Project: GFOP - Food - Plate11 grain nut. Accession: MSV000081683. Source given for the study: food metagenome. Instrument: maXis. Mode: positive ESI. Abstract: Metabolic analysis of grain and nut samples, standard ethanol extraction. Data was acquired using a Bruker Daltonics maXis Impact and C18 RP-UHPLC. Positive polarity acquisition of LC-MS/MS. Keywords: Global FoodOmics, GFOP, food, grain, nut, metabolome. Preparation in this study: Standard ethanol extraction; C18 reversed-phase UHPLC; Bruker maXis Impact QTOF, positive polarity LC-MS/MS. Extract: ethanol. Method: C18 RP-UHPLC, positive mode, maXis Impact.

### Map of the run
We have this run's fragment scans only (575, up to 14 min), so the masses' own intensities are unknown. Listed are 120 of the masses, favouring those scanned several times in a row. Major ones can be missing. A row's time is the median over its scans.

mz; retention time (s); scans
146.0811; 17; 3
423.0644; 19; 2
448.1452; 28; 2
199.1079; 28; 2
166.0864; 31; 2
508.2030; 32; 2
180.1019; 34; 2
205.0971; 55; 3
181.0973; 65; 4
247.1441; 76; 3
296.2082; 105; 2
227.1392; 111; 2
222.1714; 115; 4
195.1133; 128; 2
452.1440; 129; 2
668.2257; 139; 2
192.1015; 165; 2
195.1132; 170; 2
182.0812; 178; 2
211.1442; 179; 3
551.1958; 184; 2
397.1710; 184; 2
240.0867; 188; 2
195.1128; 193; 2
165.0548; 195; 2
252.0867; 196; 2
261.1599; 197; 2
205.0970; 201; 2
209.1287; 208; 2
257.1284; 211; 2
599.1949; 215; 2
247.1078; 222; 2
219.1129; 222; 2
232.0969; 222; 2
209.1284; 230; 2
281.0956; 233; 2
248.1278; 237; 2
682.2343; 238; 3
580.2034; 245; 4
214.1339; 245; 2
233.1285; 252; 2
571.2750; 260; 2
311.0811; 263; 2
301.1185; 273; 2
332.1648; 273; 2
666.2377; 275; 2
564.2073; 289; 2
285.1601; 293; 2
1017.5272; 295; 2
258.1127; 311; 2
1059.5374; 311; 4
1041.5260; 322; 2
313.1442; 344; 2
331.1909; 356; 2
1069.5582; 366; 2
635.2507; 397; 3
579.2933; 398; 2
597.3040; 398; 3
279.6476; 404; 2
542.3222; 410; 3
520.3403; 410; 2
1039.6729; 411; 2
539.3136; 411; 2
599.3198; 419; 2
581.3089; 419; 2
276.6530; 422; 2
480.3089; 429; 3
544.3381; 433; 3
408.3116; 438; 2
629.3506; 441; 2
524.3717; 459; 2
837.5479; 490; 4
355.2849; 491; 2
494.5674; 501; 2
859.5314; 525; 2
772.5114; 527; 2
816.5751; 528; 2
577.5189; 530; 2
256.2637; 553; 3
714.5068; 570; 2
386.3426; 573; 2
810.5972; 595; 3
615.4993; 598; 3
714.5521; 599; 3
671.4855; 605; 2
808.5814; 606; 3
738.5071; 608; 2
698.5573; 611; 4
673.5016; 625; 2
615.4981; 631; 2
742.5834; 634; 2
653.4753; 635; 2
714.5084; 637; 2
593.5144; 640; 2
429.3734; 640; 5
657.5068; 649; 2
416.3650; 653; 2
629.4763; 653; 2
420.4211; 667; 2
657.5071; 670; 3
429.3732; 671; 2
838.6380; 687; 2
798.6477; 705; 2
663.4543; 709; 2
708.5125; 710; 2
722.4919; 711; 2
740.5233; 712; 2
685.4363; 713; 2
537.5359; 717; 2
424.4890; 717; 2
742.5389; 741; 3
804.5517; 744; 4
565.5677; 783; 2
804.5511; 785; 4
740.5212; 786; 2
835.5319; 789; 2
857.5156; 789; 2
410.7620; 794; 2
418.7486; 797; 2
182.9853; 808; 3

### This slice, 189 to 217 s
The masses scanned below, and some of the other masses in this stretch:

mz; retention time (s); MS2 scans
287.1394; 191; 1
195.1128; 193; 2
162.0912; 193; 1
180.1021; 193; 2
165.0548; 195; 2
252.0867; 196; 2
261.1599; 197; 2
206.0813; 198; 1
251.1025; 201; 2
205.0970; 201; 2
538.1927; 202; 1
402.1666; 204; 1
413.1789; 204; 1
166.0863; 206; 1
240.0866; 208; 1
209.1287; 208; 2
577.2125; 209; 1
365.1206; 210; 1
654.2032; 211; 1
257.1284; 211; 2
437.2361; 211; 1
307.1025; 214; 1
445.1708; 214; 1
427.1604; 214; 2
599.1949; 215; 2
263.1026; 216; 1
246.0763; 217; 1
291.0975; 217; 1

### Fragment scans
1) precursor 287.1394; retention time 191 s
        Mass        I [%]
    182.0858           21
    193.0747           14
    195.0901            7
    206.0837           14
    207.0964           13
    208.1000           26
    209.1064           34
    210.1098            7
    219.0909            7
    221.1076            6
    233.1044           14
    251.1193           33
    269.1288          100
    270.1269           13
Likely formula C16H18N2O3 ([M+H]+, ion C16H19N2O3+).
Peak formulas, by exact mass:
- 206.0837: C14H10N2+•
- 208.1000: C14H12N2+•
- 221.1076: C15H13N2+
- 233.1044: C13H15NO3+•
- 251.1193: C16H15N2O+ (2 H2O lost)
- 269.1288: C16H17N2O2+ (H2O lost)
Candidates for C16H18N2O3 [M+H]+, with the chance of each:
- 5-(9H-pyrido[3,4-b]indol-1-yl)pentane-1,2,5-triol, OCC(O)CCC(O)c1nccc2c1[nH]c1ccccc12 (in silico) 0.07
- CC(C(O)CO)C(O)c1nccc2c1[nH]c1ccccc12 (in silico) 0.05
- OCC(O)C(O)CCc1nccc2c1[nH]c1ccccc12 (in silico) 0.03
- something else 0.85

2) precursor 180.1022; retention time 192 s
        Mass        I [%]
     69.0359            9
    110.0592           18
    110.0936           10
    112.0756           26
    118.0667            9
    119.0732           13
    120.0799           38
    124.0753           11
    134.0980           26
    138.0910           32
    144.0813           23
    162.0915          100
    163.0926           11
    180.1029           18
Ion formula C10H14NO2+; adduct and structure open. Another ion of the same compound would help confirm this.
Peak formulas, by exact mass:
- 112.0756: C6H10NO+ (C4H4O lost)
- 119.0732: C8H9N+•
- 124.0753: C7H10NO+ (C3H4O lost)
- 138.0910: C8H12NO+ (C2H2O lost)
- 144.0813: C10H10N+ (2 H2O lost)
- 162.0915: C10H12NO+ (H2O lost)
- 180.1029: precursor

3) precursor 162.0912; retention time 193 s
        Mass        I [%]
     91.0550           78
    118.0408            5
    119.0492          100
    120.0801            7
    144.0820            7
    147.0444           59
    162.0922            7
Ion formula C10H12NO+; adduct and structure open.
Peak formulas, by exact mass:
- 91.0550: C7H7+ (C3H5NO lost)
- 119.0492: C8H7O+ (C2H5N lost)
- 120.0801: C8H10N+ (C2H2O lost)
- 144.0820: C10H10N+ (H2O lost)
- 162.0922: precursor

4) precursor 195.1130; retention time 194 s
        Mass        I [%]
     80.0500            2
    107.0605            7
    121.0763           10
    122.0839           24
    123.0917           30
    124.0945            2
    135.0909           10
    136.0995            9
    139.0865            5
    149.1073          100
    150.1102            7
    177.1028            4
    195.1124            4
Likely formula C10H14N2O2 ([M+H]+, ion C10H15N2O2+).
Peak formulas, by exact mass:
- 107.0605: C6H7N2+ (C4H8O2 lost)
- 121.0763: C7H9N2+ (C3H6O2 lost)
- 122.0839: C7H10N2+•
- 123.0917: C7H11N2+ (C3H4O2 lost)
- 135.0909: C8H11N2+ (C2H4O2 lost)
- 139.0865: C7H11N2O+ (C3H4O lost)
- 149.1073: C9H13N2+ (CH2O2 lost)
- 195.1124: precursor
Candidates for C10H14N2O2 [M+H]+, with the chance of each:
- 4-(5,6-dimethylpyrazin-2-yl)butanoic acid, Cc1ncc(CCCC(=O)O)nc1C 0.10
- Cc1cnc(C)c(CCCC(=O)O)n1 (in silico) 0.07
- Cc1cnc(CCCC(=O)O)c(C)n1 (in silico) 0.04
- something else 0.79

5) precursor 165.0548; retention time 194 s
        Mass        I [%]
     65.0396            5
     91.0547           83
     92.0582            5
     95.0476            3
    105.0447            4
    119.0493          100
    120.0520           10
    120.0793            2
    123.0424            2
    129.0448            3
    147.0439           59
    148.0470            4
Ion formula C9H9O3+; adduct and structure open.
Peak formulas, by exact mass:
- 65.0396: C5H5+
- 91.0547: C7H7+ (C2H2O3 lost)
- 119.0493: C8H7O+ (CH2O2 lost)
- 147.0439: C9H7O2+ (H2O lost)

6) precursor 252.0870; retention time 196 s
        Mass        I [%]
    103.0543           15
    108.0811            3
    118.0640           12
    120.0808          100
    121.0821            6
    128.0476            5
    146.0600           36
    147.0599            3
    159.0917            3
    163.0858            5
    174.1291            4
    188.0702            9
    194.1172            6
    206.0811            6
Tentatively n-carboxyacetyl-d-phenylalanine, O=C(O)CC(=O)NC(Cc1ccccc1)C(=O)O (C12H13NO5, [M+H]+).
Peak formulas, by exact mass:
- 103.0543: C8H7+
- 120.0808: C8H10N+
- 146.0600: C9H8NO+
- 188.0702: C11H10NO2+ (CH2O2 + H2O lost)
- 206.0811: C11H12NO3+ (CH2O2 lost)
Candidates for C12H13NO5 [M+H]+, with the chance of each:
- n-carboxyacetyl-d-phenylalanine, O=C(O)CC(=O)NC(Cc1ccccc1)C(=O)O 0.51
- something else 0.49

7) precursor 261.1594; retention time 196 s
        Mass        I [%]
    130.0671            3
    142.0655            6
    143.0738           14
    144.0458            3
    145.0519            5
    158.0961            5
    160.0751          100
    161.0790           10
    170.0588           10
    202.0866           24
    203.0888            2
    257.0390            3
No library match. Formula: undetermined. Mass differences fit C3H9N to 202.0866. By mass alone: 158.0961 C11H12N+, 142.0655 C10H8N+.

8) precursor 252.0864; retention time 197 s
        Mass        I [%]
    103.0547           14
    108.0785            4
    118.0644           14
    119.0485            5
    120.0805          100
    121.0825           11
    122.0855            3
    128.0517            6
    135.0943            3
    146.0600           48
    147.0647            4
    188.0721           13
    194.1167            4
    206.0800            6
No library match. Ranked ion formulas (unconfirmed): C12H14NO5+ 0.64. Top candidate: [M+H]+ of C12H13NO5. Under C12H14NO5+: peaks explained: 146.0600 C9H8NO+, 120.0805 C8H10N+, 119.0485 C8H7O+, 118.0644 C8H8N+, 103.0547 C8H7+.

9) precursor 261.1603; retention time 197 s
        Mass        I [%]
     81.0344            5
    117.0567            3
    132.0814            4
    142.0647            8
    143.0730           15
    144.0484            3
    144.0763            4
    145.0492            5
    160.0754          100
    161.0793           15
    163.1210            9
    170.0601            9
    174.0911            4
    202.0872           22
Tentatively COC(=O)C(Cc1c[nH]c2ccccc12)[N+](C)(C)C (C15H21N2O2, [M]+).
Peak formulas, by exact mass:
- 81.0344: C5H5O+
- 142.0647: C10H8N+
- 143.0730: C10H9N+•
- 160.0754: C10H10NO+
- 202.0872: C12H12NO2+ (C3H9N lost)
Candidates for C15H21N2O2 [M]+, with the chance of each:
- COC(=O)C(Cc1c[nH]c2ccccc12)[N+](C)(C)C 0.54
- something else 0.46

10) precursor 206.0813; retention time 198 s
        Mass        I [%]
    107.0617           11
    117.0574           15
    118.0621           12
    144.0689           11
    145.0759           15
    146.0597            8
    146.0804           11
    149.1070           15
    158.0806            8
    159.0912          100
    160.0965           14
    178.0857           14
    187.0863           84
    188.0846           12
Ion formula C11H12NO3+; adduct and structure open. Another ion of the same compound would help confirm this. Much of the strong signal is not assigned to this ion.

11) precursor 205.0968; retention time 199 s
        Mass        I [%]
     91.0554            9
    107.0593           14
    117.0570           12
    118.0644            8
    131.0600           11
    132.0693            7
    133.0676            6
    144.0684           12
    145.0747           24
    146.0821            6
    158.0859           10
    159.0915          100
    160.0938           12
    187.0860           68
Tentative composition C11H13N2O2+. A better scan would help confirm this.
Peak formulas, by exact mass:
- 117.0570: C8H7N+•
- 118.0644: C8H8N+ (C3H5NO2 lost)
- 131.0600: C8H7N2+ (C3H6O2 lost)
- 144.0684: C9H8N2+•
- 159.0915: C10H11N2+ (CH2O2 lost)
- 187.0860: C11H11N2O+ (H2O lost)

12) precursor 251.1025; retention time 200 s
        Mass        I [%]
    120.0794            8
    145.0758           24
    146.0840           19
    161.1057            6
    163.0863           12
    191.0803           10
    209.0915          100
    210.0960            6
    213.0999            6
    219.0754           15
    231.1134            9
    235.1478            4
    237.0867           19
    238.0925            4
Likely formula C12H14N2O4 ([M+H]+, ion C12H15N2O4+).
Peak formulas, by exact mass:
- 145.0758: C9H9N2+
- 146.0840: C9H10N2+•
- 163.0863: C9H11N2O+ (C3H4O3 lost)
- 209.0915: C10H13N2O3+ (C2H2O lost)
- 237.0867: C11H13N2O4+ (CH2 lost)
Candidates for C12H14N2O4 [M+H]+, with the chance of each:
- COC(=O)c1cc(N2CCCC2C(=O)O)ccn1 0.17
- COC(=O)c1ccc(N2CCCC2C(=O)O)cn1 (in silico) 0.13
- something else 0.70

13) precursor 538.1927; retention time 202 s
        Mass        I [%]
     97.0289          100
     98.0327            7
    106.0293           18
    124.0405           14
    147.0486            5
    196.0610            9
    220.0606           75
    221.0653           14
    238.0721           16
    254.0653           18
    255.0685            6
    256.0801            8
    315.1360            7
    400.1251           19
Tentatively O=C(OCC1(O)COC(OC2C(Oc3ccc(CCO)cc3)OC(CO)C(O)C2O)C1O)c1cccnc1 or a related isomer (C25H31NO12, [M+H]+). Likely class: Organooxygen compounds.
Peak formulas, by exact mass:
- 97.0289: C5H5O2+
- 106.0293: C6H4NO+
- 124.0405: C6H6NO2+
- 196.0610: C9H10NO4+
- 220.0606: C11H10NO4+
- 238.0721: C11H12NO5+
- 400.1251: C17H22NO10+

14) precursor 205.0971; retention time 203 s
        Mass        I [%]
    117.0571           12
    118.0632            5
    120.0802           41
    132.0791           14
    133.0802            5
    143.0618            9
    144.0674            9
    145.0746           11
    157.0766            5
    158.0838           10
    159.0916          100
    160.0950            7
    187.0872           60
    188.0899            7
Likely formula C11H12N2O2 ([M+H]+, ion C11H13N2O2+).
Peak formulas, by exact mass:
- 117.0571: C8H7N+•
- 120.0802: C8H10N+ (C3H3NO2 lost)
- 157.0766: C10H9N2+ (CH4O2 lost)
- 159.0916: C10H11N2+ (CH2O2 lost)
- 187.0872: C11H11N2O+ (H2O lost)

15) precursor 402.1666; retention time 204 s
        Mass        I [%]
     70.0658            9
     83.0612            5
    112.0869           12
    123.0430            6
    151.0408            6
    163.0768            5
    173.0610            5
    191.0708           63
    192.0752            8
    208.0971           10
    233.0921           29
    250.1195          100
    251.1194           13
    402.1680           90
Likely formula C20H23N3O6 ([M+H]+, ion C20H24N3O6+).
Peak formulas, by exact mass:
- 70.0658: C4H8N+
- 83.0612: C4H7N2+
- 112.0869: C5H10N3+
- 173.0610: C11H9O2+
- 191.0708: C11H11O3+
- 208.0971: C11H14NO3+
- 233.0921: C12H13N2O3+
- 250.1195: C12H16N3O3+
- 402.1680: precursor

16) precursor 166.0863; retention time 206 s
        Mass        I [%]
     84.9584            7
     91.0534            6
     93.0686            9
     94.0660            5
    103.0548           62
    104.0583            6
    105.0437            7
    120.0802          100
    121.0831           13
Tentative composition C9H12NO2+. This spectrum alone may not be enough to confirm it.
Peak formulas, by exact mass:
- 91.0534: C7H7+ (C2H5NO2 lost)
- 94.0660: C6H8N+ (C3H4O2 lost)
- 103.0548: C8H7+ (CH5NO2 lost)
- 120.0802: C8H10N+ (CH2O2 lost)
Candidates for C9H11NO2 [M+H]+, with the chance of each:
- Phenylalanine, NC(Cc1ccccc1)C(=O)O 0.46
- something else 0.54

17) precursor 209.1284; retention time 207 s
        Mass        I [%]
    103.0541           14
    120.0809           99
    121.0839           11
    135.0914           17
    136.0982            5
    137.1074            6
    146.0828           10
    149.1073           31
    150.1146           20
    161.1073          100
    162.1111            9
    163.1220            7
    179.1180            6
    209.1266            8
Ion formula C11H17N2O2+; adduct and structure open.
Peak formulas, by exact mass:
- 103.0541: C8H7+
- 120.0809: C8H10N+ (C3H7NO2 lost)
- 135.0914: C8H11N2+ (C3H6O2 lost)
- 137.1074: C8H13N2+ (C3H4O2 lost)
- 149.1073: C9H13N2+ (C2H4O2 lost)
- 150.1146: C9H14N2+•
- 161.1073: C10H13N2+ (CH4O2 lost)
- 179.1180: C10H15N2O+ (CH2O lost)
- 209.1266: precursor

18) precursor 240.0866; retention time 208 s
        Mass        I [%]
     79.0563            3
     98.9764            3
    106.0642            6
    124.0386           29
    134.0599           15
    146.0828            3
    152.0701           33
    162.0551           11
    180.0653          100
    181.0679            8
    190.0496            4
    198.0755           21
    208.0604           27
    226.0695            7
Tentative composition C11H14NO5+. This spectrum alone may not be enough to confirm it.
Peak formulas, by exact mass:
- 124.0386: C6H6NO2+
- 134.0599: C8H8NO+
- 152.0701: C8H10NO2+ (C3H4O3 lost)
- 162.0551: C9H8NO2+ (C2H6O3 lost)
- 180.0653: C9H10NO3+ (C2H4O2 lost)
- 198.0755: C9H12NO4+ (C2H2O lost)
- 208.0604: C10H10NO4+ (CH4O lost)

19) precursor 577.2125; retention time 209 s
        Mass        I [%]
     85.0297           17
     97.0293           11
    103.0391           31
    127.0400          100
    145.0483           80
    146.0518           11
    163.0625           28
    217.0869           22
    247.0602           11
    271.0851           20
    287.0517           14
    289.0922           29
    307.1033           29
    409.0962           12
Likely formula C25H36O15 ([M+H]+, ion C25H37O15+). Another ion of the same compound would help confirm this.
Peak formulas, by exact mass:
- 97.0293: C5H5O2+
- 103.0391: C4H7O3+
- 127.0400: C6H7O3+
- 217.0869: C13H13O3+
- 247.0602: C13H11O5+
- 289.0922: C12H17O8+
- 307.1033: C12H19O9+

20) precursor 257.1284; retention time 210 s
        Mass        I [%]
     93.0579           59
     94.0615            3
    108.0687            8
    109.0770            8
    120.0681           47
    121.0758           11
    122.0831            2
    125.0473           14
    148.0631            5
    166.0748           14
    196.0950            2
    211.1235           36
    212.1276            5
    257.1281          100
Ion formula C15H17N2O2+; adduct and structure open. Likely class: Carboxylic acids and derivatives.
Peak formulas, by exact mass:
- 93.0579: C6H7N+•
- 108.0687: C6H8N2+•
- 109.0770: C6H9N2+
- 120.0681: C7H8N2+•
- 121.0758: C7H9N2+
- 125.0473: C6H7NO2+•
- 166.0748: C8H10N2O2+•
- 211.1235: C14H15N2+ (CH2O2 lost)
- 257.1281: precursor

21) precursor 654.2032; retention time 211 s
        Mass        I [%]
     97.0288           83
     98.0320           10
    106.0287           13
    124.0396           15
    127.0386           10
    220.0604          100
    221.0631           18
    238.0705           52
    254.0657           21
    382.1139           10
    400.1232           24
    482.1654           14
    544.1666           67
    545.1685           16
Tentative composition C29H36NO16+.
Peak formulas, by exact mass:
- 97.0288: C5H5O2+
- 106.0287: C6H4NO+
- 124.0396: C6H6NO2+
- 127.0386: C6H7O3+
- 220.0604: C11H10NO4+
- 238.0705: C11H12NO5+
- 254.0657: C11H12NO6+
- 382.1139: C17H20NO9+
- 400.1232: C17H22NO10+
- 482.1654: C22H28NO11+
- 544.1666: C23H30NO14+

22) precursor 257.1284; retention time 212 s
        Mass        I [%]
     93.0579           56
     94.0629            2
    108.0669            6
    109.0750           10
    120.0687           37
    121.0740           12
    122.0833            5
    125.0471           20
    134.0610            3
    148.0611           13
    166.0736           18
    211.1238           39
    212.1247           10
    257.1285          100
Ion formula C15H17N2O2+; adduct and structure open.
Peak formulas, by exact mass:
- 93.0579: C6H7N+•
- 120.0687: C7H8N2+•
- 125.0471: C6H7NO2+•
- 134.0610: C8H8NO+
- 166.0736: C8H10N2O2+•
- 211.1238: C14H15N2+ (CH2O2 lost)
- 257.1285: precursor

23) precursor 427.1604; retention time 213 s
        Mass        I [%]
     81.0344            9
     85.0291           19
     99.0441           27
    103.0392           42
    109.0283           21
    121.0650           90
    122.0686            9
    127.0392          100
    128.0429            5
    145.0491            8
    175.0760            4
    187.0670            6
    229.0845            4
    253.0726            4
Ion formula C20H27O10+; adduct and structure open.
Peak formulas, by exact mass:
- 81.0344: C5H5O+
- 85.0291: C4H5O2+
- 99.0441: C5H7O2+
- 103.0392: C4H7O3+
- 109.0283: C6H5O2+
- 121.0650: C8H9O+
- 127.0392: C6H7O3+
- 145.0491: C6H9O4+
- 175.0760: C11H11O2+
Candidates for C20H28O11 [M+H-H2O]+, with the chance of each:
- CC(O)(CC(=O)O)CC(=O)OCC1OC(Oc2ccc(CCO)cc2)C(O)C(O)C1O 0.21
- something else 0.79

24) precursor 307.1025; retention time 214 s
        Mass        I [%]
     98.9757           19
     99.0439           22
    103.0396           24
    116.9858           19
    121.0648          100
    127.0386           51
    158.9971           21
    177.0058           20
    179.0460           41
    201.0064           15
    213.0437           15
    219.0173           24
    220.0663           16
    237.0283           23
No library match. Formula: undetermined. Mass differences fit C6H12O6 to 127.0386. By mass alone: 103.0396 C4H7O3+, 99.0439 C5H7O2+.

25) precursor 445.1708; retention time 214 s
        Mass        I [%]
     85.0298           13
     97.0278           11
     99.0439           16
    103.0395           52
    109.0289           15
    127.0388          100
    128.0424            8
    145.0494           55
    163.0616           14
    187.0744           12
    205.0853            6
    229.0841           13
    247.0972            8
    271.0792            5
Likely formula C20H28O11 ([M+H]+, ion C20H29O11+).
Peak formulas, by exact mass:
- 97.0278: C5H5O2+
- 99.0439: C5H7O2+
- 103.0395: C4H7O3+
- 109.0289: C6H5O2+
- 127.0388: C6H7O3+
- 145.0494: C6H9O4+
- 247.0972: C14H15O4+
Candidates for C20H28O11 [M+H]+, with the chance of each:
- CC(O)(CC(=O)O)CC(=O)OCC1OC(OCCc2ccc(O)cc2)C(O)C(O)C1O (in silico) 0.21
- CC(O)(CC(=O)O)CC(=O)OCC1OC(Oc2ccc(CCO)cc2)C(O)C(O)C1O 0.04
- something else 0.75

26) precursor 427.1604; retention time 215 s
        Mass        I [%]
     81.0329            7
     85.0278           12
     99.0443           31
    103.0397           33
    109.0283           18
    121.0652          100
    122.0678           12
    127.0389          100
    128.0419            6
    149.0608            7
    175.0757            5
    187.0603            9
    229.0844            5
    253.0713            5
Elutes with scan 25, and the two masses fit one molecule, C20H28O11, as [M+H]+ there and [M+H-H2O]+ here. That would make the ion C20H27O10+.
Peak formulas, by exact mass:
- 81.0329: C5H5O+
- 85.0278: C4H5O2+
- 99.0443: C5H7O2+
- 103.0397: C4H7O3+
- 109.0283: C6H5O2+
- 121.0652: C8H9O+
- 127.0389: C6H7O3+
- 149.0608: C9H9O2+
- 175.0757: C11H11O2+
- 187.0603: C8H11O5+
- 253.0713: C12H13O6+
Candidates for C20H28O11 [M+H-H2O]+, with the chance of each:
- CC(O)(CC(=O)O)CC(=O)OCC1OC(Oc2ccc(CCO)cc2)C(O)C(O)C1O 0.21
- something else 0.79

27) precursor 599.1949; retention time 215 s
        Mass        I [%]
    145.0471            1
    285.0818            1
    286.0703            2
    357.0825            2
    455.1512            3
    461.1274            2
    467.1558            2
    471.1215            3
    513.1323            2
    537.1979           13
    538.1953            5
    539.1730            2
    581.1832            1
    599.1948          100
Likely formula C25H36O15 ([M+Na]+, ion C25H36NaO15+).

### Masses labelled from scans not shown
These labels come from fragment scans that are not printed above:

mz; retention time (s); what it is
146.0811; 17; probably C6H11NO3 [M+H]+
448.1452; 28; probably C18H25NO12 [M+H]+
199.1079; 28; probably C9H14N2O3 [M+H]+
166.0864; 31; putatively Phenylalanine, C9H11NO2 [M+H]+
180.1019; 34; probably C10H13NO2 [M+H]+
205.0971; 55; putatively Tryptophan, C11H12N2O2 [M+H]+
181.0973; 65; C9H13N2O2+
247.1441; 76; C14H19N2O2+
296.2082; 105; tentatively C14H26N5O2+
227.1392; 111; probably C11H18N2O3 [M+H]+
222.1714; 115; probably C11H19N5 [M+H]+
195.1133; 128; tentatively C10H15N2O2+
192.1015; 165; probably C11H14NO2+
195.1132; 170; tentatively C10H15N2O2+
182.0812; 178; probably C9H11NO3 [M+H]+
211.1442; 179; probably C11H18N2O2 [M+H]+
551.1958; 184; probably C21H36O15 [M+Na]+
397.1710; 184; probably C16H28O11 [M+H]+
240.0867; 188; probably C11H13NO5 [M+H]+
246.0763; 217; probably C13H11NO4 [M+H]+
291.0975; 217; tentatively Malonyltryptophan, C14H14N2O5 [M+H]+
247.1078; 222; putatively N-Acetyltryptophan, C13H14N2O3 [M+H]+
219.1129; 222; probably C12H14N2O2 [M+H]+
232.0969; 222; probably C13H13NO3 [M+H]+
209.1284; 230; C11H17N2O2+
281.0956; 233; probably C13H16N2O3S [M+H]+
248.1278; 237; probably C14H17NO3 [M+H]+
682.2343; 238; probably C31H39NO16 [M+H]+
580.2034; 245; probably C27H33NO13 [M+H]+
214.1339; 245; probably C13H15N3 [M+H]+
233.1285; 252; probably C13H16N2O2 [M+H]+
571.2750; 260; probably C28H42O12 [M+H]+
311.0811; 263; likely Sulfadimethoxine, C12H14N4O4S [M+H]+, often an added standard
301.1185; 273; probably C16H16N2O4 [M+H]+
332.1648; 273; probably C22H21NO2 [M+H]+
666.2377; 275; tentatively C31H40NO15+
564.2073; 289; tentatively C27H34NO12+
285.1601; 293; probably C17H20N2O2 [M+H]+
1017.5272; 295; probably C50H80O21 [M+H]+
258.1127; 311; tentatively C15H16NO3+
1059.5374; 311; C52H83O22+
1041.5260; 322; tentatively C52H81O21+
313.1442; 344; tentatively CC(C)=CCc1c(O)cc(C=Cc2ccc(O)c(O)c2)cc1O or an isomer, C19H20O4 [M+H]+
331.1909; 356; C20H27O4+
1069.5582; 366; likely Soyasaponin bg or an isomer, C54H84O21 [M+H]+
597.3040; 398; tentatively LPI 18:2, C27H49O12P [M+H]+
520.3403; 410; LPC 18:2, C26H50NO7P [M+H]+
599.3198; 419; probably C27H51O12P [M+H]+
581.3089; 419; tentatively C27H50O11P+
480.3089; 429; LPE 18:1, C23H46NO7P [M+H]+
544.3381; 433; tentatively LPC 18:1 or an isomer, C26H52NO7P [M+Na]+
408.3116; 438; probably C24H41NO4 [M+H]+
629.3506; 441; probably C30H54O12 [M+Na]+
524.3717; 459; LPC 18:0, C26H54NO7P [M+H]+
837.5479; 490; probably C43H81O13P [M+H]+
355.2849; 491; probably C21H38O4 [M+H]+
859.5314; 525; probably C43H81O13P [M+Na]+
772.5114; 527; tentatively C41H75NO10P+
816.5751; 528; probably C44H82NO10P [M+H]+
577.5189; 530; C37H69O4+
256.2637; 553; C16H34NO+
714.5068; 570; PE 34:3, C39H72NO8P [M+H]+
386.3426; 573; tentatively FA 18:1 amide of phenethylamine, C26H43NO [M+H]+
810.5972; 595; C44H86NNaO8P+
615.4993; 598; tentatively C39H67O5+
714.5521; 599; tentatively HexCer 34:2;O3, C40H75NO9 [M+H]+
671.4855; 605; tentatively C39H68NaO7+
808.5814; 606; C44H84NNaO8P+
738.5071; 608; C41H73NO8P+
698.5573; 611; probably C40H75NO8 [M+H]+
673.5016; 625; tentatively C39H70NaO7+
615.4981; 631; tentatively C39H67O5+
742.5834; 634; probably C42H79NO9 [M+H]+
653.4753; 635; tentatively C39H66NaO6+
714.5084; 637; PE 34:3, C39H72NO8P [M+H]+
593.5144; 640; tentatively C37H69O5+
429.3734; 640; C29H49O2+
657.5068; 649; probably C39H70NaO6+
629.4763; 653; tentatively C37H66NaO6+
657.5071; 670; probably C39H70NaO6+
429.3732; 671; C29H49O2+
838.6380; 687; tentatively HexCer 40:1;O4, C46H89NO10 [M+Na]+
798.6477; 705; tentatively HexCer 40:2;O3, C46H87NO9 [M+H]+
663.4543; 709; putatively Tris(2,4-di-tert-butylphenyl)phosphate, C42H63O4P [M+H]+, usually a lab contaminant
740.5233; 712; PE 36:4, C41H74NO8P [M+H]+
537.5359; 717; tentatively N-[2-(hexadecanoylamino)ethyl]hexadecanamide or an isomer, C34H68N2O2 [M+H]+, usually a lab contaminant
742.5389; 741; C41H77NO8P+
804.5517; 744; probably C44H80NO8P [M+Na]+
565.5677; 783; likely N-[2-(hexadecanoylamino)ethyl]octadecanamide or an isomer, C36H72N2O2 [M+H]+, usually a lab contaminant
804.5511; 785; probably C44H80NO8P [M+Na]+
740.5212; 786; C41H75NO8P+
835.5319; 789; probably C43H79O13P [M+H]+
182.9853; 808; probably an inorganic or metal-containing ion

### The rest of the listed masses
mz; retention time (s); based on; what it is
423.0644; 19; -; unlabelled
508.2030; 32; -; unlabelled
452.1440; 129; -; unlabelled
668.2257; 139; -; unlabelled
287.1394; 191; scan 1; probably C16H18N2O3 [M+H]+
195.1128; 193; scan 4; probably C10H14N2O2 [M+H]+
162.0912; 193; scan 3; C10H12NO+
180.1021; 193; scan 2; probably C10H14NO2+
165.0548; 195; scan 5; C9H9O3+
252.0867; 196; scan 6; tentatively n-carboxyacetyl-d-phenylalanine, C12H13NO5 [M+H]+
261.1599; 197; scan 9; tentatively COC(=O)C(Cc1c[nH]c2ccccc12)[N+](C)(C)C, C15H21N2O2 [M]+
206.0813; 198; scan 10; probably C11H12NO3+ (the spectrum may be mixed)
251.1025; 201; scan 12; probably C12H14N2O4 [M+H]+
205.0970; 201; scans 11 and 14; probably C11H12N2O2 [M+H]+
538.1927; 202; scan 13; tentatively O=C(OCC1(O)COC(OC2C(Oc3ccc(CCO)cc3)OC(CO)C(O)C2O)C1O)c1cccnc1 or an isomer, C25H31NO12 [M+H]+
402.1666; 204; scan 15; probably C20H23N3O6 [M+H]+
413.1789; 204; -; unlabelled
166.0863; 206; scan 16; tentatively C9H12NO2+
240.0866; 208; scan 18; tentatively C11H14NO5+
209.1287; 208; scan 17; C11H17N2O2+
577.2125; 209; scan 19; probably C25H36O15 [M+H]+
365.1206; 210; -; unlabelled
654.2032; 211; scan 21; tentatively C29H36NO16+
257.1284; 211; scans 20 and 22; C15H17N2O2+
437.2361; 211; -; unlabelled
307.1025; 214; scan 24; unlabelled
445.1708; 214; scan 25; probably C20H28O11 [M+H]+
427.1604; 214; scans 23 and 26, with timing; probably [M+H-H2O]+ of the molecule that gives 445.1708 (C20H28O11)
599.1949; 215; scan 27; probably C25H36O15 [M+Na]+
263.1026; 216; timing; probably [M+NH4]+ of the molecule that gives 246.0763 (C13H11NO4)
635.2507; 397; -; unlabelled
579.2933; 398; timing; probably [M+H-H2O]+ of the molecule that gives 597.3040 (tentatively LPI 18:2)
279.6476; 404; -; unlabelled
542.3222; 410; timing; probably [M+Na]+ of the molecule that gives 520.3403 (LPC 18:2)
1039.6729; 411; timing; probably [2M+H]+ of the molecule that gives 520.3403 (LPC 18:2)
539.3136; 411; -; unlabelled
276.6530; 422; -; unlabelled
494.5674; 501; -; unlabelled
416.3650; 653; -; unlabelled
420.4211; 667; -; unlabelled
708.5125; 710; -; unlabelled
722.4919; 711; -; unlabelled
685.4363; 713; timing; probably [M+Na]+ of the molecule that gives 663.4543 (putatively Tris(2,4-di-tert-butylphenyl)phosphate), usually a lab contaminant
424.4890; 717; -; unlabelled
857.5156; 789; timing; probably [M+Na]+ of the molecule that gives 835.5319 (C43H79O13P)
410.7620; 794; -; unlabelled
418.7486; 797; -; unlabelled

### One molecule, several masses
- At 214 s, 2 masses probably come from one molecule, C20H28O11: 445.1708 [M+H]+ and 427.1604 [M+H-H2O]+.
- At 217 s, 2 masses probably come from one molecule, C13H11NO4: 246.0763 [M+H]+ and 263.1026 [M+NH4]+.
- At 398 s, 2 masses probably come from one molecule, tentatively LPI 18:2 (C27H49O12P): 597.3040 [M+H]+ and 579.2933 [M+H-H2O]+.
- At 410 s, 3 masses probably come from one molecule, LPC 18:2 (C26H50NO7P): 520.3403 [M+H]+, 542.3222 [M+Na]+ and 1039.6729 [2M+H]+.
- At 709 s, 2 masses probably come from one molecule, putatively Tris(2,4-di-tert-butylphenyl)phosphate (C42H63O4P), usually a lab contaminant: 663.4543 [M+H]+ and 685.4363 [M+Na]+.
- At 789 s, 2 masses probably come from one molecule, C43H79O13P: 835.5319 [M+H]+ and 857.5156 [M+Na]+.